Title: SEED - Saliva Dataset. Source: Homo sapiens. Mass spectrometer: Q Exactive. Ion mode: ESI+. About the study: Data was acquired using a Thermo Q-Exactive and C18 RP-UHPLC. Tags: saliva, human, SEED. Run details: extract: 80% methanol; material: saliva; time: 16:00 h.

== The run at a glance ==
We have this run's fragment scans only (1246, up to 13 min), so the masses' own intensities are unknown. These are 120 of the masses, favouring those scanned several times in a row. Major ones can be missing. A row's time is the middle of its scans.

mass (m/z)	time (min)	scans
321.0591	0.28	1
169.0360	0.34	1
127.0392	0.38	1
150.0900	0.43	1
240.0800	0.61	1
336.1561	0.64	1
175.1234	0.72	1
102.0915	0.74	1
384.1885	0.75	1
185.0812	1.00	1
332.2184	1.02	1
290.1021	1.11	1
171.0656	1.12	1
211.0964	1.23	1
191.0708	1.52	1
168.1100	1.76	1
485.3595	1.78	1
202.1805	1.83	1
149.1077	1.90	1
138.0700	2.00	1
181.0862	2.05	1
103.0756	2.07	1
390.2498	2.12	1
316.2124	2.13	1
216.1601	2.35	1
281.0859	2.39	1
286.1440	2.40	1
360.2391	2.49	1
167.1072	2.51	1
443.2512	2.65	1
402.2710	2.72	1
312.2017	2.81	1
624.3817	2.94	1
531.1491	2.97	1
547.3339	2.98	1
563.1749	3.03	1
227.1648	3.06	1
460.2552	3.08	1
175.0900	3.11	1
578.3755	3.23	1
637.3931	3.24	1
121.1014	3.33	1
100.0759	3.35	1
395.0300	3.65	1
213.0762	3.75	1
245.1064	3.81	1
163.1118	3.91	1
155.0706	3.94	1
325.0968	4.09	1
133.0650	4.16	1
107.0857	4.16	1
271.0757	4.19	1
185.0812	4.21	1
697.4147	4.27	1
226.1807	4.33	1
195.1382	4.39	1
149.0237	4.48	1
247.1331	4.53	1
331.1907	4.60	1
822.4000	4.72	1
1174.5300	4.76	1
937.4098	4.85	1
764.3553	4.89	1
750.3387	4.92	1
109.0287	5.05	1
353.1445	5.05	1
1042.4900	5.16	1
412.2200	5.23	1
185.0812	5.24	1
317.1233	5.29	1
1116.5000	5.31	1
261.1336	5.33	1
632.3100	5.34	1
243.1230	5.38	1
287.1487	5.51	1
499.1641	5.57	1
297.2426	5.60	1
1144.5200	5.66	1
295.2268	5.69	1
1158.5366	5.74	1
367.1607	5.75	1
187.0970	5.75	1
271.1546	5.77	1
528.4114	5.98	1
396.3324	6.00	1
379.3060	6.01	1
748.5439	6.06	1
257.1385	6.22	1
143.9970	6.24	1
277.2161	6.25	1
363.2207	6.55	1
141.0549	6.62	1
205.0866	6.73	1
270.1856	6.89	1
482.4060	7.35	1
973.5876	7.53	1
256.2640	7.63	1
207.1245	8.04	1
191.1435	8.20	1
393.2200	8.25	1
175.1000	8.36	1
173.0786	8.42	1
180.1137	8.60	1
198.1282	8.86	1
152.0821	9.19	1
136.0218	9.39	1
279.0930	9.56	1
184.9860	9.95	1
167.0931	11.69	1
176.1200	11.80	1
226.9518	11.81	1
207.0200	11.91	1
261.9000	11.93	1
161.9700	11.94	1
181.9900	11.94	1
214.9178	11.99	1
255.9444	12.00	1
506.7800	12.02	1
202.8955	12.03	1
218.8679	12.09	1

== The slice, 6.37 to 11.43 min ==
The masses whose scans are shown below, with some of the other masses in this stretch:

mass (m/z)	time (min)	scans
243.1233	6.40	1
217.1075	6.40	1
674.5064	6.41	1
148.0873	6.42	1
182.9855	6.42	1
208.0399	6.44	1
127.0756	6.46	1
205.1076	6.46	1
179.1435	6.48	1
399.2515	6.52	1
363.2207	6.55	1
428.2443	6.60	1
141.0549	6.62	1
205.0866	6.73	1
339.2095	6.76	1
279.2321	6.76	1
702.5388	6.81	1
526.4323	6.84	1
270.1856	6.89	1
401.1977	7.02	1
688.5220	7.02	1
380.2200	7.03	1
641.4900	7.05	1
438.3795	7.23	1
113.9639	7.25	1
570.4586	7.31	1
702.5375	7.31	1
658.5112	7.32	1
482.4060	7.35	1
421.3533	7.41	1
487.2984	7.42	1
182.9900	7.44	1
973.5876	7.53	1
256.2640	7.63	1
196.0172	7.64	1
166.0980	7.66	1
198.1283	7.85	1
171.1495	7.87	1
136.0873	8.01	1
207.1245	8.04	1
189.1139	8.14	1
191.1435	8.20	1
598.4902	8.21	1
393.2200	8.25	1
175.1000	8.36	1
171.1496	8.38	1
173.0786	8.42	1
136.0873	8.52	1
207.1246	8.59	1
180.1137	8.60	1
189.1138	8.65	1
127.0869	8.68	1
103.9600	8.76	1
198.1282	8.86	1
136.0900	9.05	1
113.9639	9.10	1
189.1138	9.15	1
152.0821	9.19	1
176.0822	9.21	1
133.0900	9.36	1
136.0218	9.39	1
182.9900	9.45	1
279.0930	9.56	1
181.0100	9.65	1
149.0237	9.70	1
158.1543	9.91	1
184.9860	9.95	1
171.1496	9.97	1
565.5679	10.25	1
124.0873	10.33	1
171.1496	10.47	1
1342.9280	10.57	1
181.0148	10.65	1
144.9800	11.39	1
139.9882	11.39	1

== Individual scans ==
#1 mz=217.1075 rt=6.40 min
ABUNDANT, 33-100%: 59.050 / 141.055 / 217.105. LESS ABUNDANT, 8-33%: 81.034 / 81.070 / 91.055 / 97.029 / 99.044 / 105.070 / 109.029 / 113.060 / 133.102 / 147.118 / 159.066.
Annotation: Fragments with one fitting formula: 147.118 C11H15+, 141.055 C7H9O3+, 113.060 C6H9O2+, 99.044 C5H7O2+, 97.029 C5H5O2+, 81.070 C6H9+, 81.034 C5H5O+, 59.050 C3H7O+.

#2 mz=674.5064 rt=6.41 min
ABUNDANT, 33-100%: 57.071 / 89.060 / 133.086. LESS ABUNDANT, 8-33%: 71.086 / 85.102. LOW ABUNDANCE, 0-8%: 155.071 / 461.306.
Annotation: [M+NH4]+ of C33H68O12; a weak lead is CCCCCCCCCCCOCCOCCOCCOCCOCCOCCOCCOCCOCCOCCOCCO or something close to it. Likely class: Organooxygen compounds.
Peak formulas, by exact mass:
57.071: C4H9+
71.086: C5H11+
85.102: C6H13+
89.060: C4H9O2+
133.086: C6H13O3+
155.071: C8H11O3+

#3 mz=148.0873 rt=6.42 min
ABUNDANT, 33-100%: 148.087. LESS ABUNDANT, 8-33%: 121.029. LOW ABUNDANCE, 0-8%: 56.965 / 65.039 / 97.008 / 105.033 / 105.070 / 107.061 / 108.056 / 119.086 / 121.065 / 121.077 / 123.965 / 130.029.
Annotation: Best ion formula, uncertain: C8H10N3+.

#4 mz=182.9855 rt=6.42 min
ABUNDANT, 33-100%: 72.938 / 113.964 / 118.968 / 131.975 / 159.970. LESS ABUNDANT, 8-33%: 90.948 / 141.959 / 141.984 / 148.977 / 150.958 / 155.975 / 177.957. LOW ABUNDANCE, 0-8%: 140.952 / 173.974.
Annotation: Reads as inorganic or metal-containing ion.

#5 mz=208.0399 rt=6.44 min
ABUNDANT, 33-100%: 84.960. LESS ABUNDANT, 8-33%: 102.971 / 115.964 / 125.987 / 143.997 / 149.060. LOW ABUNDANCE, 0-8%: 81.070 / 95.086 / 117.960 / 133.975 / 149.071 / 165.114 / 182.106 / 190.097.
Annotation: Reads as calcium adduct ion (CaC7H10N3O2+).

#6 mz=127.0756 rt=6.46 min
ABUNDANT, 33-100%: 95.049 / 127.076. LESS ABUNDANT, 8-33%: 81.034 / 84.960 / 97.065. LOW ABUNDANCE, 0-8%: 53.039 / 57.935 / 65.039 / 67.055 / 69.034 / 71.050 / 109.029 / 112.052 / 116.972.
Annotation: Likely formula C7H10O2 ([M+H]+, ion C7H11O2+).
Peak formulas, by exact mass:
53.039: C4H5+ (C3H6O2 lost)
65.039: C5H5+ (C2H6O2 lost)
67.055: C5H7+ (C2H4O2 lost)
69.034: C4H5O+ (C3H6O lost)
71.050: C4H7O+ (C3H4O lost)
81.034: C5H5O+ (C2H6O lost)
95.049: C6H7O+ (CH4O lost)
97.065: C6H9O+ (CH2O lost)
127.076: precursor

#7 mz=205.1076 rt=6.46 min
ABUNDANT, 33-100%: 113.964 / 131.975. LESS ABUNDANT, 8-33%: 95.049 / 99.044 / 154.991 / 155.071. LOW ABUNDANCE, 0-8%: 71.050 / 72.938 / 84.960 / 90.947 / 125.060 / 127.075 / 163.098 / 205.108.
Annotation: Best ion formula, uncertain: C9H17O5+. This ion alone may not settle the call. Much of the strong signal is not assigned to this ion.

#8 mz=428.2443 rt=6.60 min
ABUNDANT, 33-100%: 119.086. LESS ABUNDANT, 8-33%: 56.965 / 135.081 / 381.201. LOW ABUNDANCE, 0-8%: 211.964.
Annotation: Fragments with one fitting formula: 119.086 C9H11+. Candidate ion formulas, none certain: C25H34NO5+ 0.29.

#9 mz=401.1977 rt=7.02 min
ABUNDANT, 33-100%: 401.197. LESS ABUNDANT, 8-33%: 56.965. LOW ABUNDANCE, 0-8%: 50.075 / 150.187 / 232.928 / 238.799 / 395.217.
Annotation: Best ion formula, uncertain: C18H34NaO6S+. This ion alone may not settle the call.

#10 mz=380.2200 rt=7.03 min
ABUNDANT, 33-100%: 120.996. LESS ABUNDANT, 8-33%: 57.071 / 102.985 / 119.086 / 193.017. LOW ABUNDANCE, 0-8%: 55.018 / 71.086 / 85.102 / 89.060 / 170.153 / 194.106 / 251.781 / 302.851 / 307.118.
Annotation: Fragments with one fitting formula: 119.086 C9H11+, 71.086 C5H11+, 57.071 C4H9+, 55.018 C3H3O+.

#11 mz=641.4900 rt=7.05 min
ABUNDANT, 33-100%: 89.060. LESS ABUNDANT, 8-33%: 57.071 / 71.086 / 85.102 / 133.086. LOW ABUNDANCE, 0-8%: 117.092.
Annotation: Fragments with one fitting formula: 117.092 C6H13O2+, 89.060 C4H9O2+, 85.102 C6H13+, 71.086 C5H11+, 57.071 C4H9+. Commonly read as 89.060 (polyethylene glycol unit), though other structures fit.

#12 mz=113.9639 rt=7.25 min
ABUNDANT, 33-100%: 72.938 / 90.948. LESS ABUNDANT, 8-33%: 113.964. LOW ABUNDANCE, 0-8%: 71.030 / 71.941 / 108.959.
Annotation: Reads as iron adduct ion (FeC2H4NO+).

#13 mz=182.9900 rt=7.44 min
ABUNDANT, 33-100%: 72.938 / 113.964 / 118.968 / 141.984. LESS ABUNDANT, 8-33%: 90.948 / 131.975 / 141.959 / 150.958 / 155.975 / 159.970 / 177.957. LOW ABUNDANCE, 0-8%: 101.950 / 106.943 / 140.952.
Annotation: Reads as inorganic or metal-containing ion.

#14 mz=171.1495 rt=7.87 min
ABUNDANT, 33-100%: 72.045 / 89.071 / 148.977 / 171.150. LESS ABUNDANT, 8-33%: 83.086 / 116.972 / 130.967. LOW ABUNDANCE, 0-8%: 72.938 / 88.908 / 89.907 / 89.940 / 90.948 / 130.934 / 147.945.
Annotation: Likely formula C9H18N2O ([M+H]+, ion C9H19N2O+).
Peak formulas, by exact mass:
72.045: C3H6NO+ (C6H13N lost)
83.086: C6H11+ (C3H8N2O lost)
89.071: C3H9N2O+ (C6H10 lost)
171.150: precursor
Ranked candidates for C9H18N2O [M+H]+:
0.47 3-Cyclohexyl-1,1-dimethylurea, CN(C)C(=O)NC1CCCCC1
0.53 not listed

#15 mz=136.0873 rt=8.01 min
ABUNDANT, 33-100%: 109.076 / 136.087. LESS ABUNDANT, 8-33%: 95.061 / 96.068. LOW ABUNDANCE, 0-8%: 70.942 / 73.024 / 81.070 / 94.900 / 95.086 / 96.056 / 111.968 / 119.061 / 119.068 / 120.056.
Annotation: Composition C7H10N3+; not identified further.
Peak formulas, by exact mass:
81.070: C6H9+ (CHN3 lost)
95.061: C5H7N2+ (C2H3N lost)
96.056: C4H6N3+ (C3H4 lost)
109.076: C6H9N2+ (HCN lost)
119.061: C7H7N2+ (NH3 lost)
120.056: C6H6N3+ (CH4 lost)
136.087: precursor

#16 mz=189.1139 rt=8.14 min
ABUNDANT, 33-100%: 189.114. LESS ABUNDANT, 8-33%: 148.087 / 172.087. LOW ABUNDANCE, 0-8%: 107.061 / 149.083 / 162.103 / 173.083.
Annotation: Composition C10H13N4+; not identified further.
Peak formulas, by exact mass:
107.061: C6H7N2+ (C4H6N2 lost)
148.087: C8H10N3+ (C2H3N lost)
149.083: C7H9N4+ (C3H4 lost)
162.103: C9H12N3+ (HCN lost)
172.087: C10H10N3+ (NH3 lost)
173.083: C9H9N4+ (CH4 lost)
189.114: precursor

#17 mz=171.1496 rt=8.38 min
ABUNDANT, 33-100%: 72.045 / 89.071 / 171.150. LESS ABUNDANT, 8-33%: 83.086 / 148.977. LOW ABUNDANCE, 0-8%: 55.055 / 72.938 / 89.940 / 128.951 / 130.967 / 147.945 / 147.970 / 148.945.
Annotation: Likely formula C9H18N2O ([M+H]+, ion C9H19N2O+).
Peak formulas, by exact mass:
72.045: C3H6NO+ (C6H13N lost)
83.086: C6H11+ (C3H8N2O lost)
89.071: C3H9N2O+ (C6H10 lost)
171.150: precursor
Ranked candidates for C9H18N2O [M+H]+:
0.47 3-Cyclohexyl-1,1-dimethylurea, CN(C)C(=O)NC1CCCCC1
0.53 not listed

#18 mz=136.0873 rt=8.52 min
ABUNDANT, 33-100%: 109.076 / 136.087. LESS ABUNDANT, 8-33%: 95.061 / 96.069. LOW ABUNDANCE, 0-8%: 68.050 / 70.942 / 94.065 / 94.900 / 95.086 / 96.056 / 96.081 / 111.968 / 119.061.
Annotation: Composition C7H10N3+; not identified further.
Peak formulas, by exact mass:
68.050: C4H6N+ (C3H4N2 lost)
94.065: C6H8N+ (CH2N2 lost)
95.061: C5H7N2+ (C2H3N lost)
109.076: C6H9N2+ (HCN lost)
119.061: C7H7N2+ (NH3 lost)
136.087: precursor

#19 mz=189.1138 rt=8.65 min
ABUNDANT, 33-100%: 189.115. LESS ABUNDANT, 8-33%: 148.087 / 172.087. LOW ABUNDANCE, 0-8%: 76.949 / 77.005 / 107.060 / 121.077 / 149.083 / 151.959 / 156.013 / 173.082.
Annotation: Composition C10H13N4+; not identified further.
Peak formulas, by exact mass:
107.060: C6H7N2+ (C4H6N2 lost)
121.077: C7H9N2+ (C3H4N2 lost)
148.087: C8H10N3+ (C2H3N lost)
149.083: C7H9N4+ (C3H4 lost)
172.087: C10H10N3+ (NH3 lost)
173.082: C9H9N4+ (CH4 lost)
189.115: precursor

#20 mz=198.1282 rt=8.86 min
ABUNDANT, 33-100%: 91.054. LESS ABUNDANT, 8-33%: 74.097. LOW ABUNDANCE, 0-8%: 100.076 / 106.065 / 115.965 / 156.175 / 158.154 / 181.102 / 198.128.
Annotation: Composition C14H16N+; not identified further. Likely class: Benzene and substituted derivatives.
Peak formulas, by exact mass:
91.054: C7H7+
181.102: C14H13+ (NH3 lost)
198.128: precursor

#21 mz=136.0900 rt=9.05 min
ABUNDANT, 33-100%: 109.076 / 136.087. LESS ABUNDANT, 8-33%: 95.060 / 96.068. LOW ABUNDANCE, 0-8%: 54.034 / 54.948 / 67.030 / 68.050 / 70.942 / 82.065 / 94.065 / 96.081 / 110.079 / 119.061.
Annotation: Composition C7H10N3+; not identified further.
Peak formulas, by exact mass:
54.034: C3H4N+ (C4H6N2 lost)
68.050: C4H6N+ (C3H4N2 lost)
94.065: C6H8N+ (CH2N2 lost)
95.060: C5H7N2+ (C2H3N lost)
96.081: C6H10N+ (CN2 lost)
109.076: C6H9N2+ (HCN lost)
119.061: C7H7N2+ (NH3 lost)
136.087: precursor

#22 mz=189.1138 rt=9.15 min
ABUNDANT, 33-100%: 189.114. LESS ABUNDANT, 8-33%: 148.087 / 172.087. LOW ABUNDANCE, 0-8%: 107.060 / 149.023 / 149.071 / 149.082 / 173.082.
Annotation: Composition C10H13N4+; not identified further.
Peak formulas, by exact mass:
107.060: C6H7N2+ (C4H6N2 lost)
148.087: C8H10N3+ (C2H3N lost)
149.082: C7H9N4+ (C3H4 lost)
172.087: C10H10N3+ (NH3 lost)
173.082: C9H9N4+ (CH4 lost)
189.114: precursor

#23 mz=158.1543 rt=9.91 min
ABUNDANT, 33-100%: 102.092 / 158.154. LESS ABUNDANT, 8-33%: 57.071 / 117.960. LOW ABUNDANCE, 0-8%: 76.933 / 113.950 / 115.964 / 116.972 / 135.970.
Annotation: Likely formula C9H19NO ([M+H]+, ion C9H20NO+).
Peak formulas, by exact mass:
57.071: C4H9+
102.092: C5H12NO+ (C4H8 lost)
158.154: precursor

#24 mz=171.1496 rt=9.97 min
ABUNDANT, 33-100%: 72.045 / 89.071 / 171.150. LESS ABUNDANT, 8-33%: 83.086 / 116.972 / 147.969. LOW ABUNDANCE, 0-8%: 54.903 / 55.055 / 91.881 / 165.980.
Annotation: Likely formula C9H18N2O ([M+H]+, ion C9H19N2O+).
Peak formulas, by exact mass:
55.055: C4H7+
72.045: C3H6NO+ (C6H13N lost)
83.086: C6H11+ (C3H8N2O lost)
89.071: C3H9N2O+ (C6H10 lost)
171.150: precursor
Ranked candidates for C9H18N2O [M+H]+:
0.29 3-Cyclohexyl-1,1-dimethylurea, CN(C)C(=O)NC1CCCCC1
0.71 not listed

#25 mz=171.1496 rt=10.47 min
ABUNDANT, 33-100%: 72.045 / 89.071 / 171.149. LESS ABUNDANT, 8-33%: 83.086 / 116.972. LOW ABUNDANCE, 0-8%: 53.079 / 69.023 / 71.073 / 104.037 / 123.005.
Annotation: Likely formula C9H18N2O ([M+H]+, ion C9H19N2O+).
Peak formulas, by exact mass:
72.045: C3H6NO+ (C6H13N lost)
83.086: C6H11+ (C3H8N2O lost)
89.071: C3H9N2O+ (C6H10 lost)
171.149: precursor
Ranked candidates for C9H18N2O [M+H]+:
0.28 3-Cyclohexyl-1,1-dimethylurea, CN(C)C(=O)NC1CCCCC1
0.72 not listed

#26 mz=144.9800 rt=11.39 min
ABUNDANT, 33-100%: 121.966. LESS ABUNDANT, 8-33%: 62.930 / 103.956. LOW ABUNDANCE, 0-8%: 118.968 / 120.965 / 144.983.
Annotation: Reads as inorganic or metal-containing ion. A better scan would help confirm this.

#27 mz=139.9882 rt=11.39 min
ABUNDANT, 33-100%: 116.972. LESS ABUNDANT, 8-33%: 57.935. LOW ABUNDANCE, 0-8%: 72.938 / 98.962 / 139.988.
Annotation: Reads as inorganic or metal-containing ion.

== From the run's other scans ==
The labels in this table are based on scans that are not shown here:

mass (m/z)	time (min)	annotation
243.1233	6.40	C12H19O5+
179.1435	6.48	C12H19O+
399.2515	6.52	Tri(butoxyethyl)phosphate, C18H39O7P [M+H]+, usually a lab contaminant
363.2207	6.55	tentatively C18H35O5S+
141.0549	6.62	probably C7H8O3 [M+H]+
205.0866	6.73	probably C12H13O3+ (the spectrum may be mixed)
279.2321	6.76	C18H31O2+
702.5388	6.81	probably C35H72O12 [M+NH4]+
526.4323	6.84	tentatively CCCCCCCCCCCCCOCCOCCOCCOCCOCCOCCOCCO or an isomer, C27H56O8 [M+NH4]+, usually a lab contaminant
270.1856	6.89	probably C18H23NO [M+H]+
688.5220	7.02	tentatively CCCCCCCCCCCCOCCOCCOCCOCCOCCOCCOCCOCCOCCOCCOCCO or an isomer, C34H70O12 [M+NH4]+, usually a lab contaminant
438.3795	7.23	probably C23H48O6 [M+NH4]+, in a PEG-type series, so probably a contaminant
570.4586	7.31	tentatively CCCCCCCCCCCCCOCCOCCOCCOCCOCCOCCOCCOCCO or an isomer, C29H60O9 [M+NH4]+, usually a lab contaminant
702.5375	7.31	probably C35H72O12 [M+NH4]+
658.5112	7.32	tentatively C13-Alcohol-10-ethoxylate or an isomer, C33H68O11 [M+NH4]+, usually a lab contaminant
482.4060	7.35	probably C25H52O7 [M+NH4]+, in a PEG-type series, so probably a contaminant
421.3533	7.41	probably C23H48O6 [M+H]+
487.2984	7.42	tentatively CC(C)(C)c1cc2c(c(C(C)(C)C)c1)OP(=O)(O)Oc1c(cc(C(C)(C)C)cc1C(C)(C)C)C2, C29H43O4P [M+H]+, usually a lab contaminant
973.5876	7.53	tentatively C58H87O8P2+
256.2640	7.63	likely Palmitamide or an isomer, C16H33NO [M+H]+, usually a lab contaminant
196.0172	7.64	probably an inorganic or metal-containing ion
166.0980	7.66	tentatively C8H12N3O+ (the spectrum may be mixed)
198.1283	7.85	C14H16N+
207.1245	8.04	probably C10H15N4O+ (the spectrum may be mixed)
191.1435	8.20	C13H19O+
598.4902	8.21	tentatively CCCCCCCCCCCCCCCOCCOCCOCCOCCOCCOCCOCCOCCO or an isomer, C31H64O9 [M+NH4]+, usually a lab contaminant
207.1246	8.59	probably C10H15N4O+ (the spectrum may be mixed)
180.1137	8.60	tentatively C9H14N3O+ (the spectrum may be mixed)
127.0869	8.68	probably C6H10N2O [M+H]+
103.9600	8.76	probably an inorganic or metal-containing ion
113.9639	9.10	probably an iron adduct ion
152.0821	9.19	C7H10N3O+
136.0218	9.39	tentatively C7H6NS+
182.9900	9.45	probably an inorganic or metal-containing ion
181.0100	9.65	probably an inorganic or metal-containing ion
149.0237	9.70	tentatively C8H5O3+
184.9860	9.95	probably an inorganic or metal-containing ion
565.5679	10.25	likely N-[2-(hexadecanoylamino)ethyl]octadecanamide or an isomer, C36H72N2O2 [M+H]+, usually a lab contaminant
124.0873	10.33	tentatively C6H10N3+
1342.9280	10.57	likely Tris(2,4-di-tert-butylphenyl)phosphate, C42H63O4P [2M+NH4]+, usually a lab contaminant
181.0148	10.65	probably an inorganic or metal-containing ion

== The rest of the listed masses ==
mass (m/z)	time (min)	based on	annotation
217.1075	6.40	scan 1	unknown
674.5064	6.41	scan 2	tentatively CCCCCCCCCCCOCCOCCOCCOCCOCCOCCOCCOCCOCCOCCOCCO or an isomer, C33H68O12 [M+NH4]+, usually a lab contaminant
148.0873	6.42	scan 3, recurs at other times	tentatively C8H10N3+ (perhaps background, or a peak's tail)
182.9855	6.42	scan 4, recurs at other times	probably an inorganic or metal-containing ion (perhaps background, or a peak's tail)
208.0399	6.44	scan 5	probably a calcium adduct ion
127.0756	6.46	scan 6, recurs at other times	probably C7H10O2 [M+H]+ (perhaps background, or a peak's tail)
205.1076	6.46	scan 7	tentatively C9H17O5+ (the spectrum may be mixed)
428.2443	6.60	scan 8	unknown
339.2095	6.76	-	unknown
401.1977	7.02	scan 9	tentatively C18H34NaO6S+
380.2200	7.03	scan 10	unknown
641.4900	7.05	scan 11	unknown
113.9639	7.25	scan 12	probably an iron adduct ion
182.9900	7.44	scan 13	probably an inorganic or metal-containing ion
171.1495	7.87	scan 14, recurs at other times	probably C9H18N2O [M+H]+ (perhaps background, or a peak's tail)
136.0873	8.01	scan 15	C7H10N3+
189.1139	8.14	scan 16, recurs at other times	C10H13N4+ (perhaps background, or a peak's tail)
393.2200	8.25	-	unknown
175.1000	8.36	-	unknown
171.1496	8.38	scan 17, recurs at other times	probably C9H18N2O [M+H]+ (perhaps background, or a peak's tail)
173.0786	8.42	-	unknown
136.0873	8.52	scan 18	C7H10N3+
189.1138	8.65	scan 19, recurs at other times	C10H13N4+ (perhaps background, or a peak's tail)
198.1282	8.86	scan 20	C14H16N+
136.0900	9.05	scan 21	C7H10N3+
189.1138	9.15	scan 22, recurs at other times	C10H13N4+ (perhaps background, or a peak's tail)
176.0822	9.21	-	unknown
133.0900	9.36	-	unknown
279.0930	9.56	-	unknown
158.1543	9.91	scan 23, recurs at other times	probably C9H19NO [M+H]+ (perhaps background, or a peak's tail)
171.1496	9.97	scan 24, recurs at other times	probably C9H18N2O [M+H]+ (perhaps background, or a peak's tail)
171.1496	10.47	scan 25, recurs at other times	probably C9H18N2O [M+H]+ (perhaps background, or a peak's tail)
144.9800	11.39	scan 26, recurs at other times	probably an inorganic or metal-containing ion (perhaps background, or a peak's tail)
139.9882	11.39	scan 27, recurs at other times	probably an inorganic or metal-containing ion (perhaps background, or a peak's tail)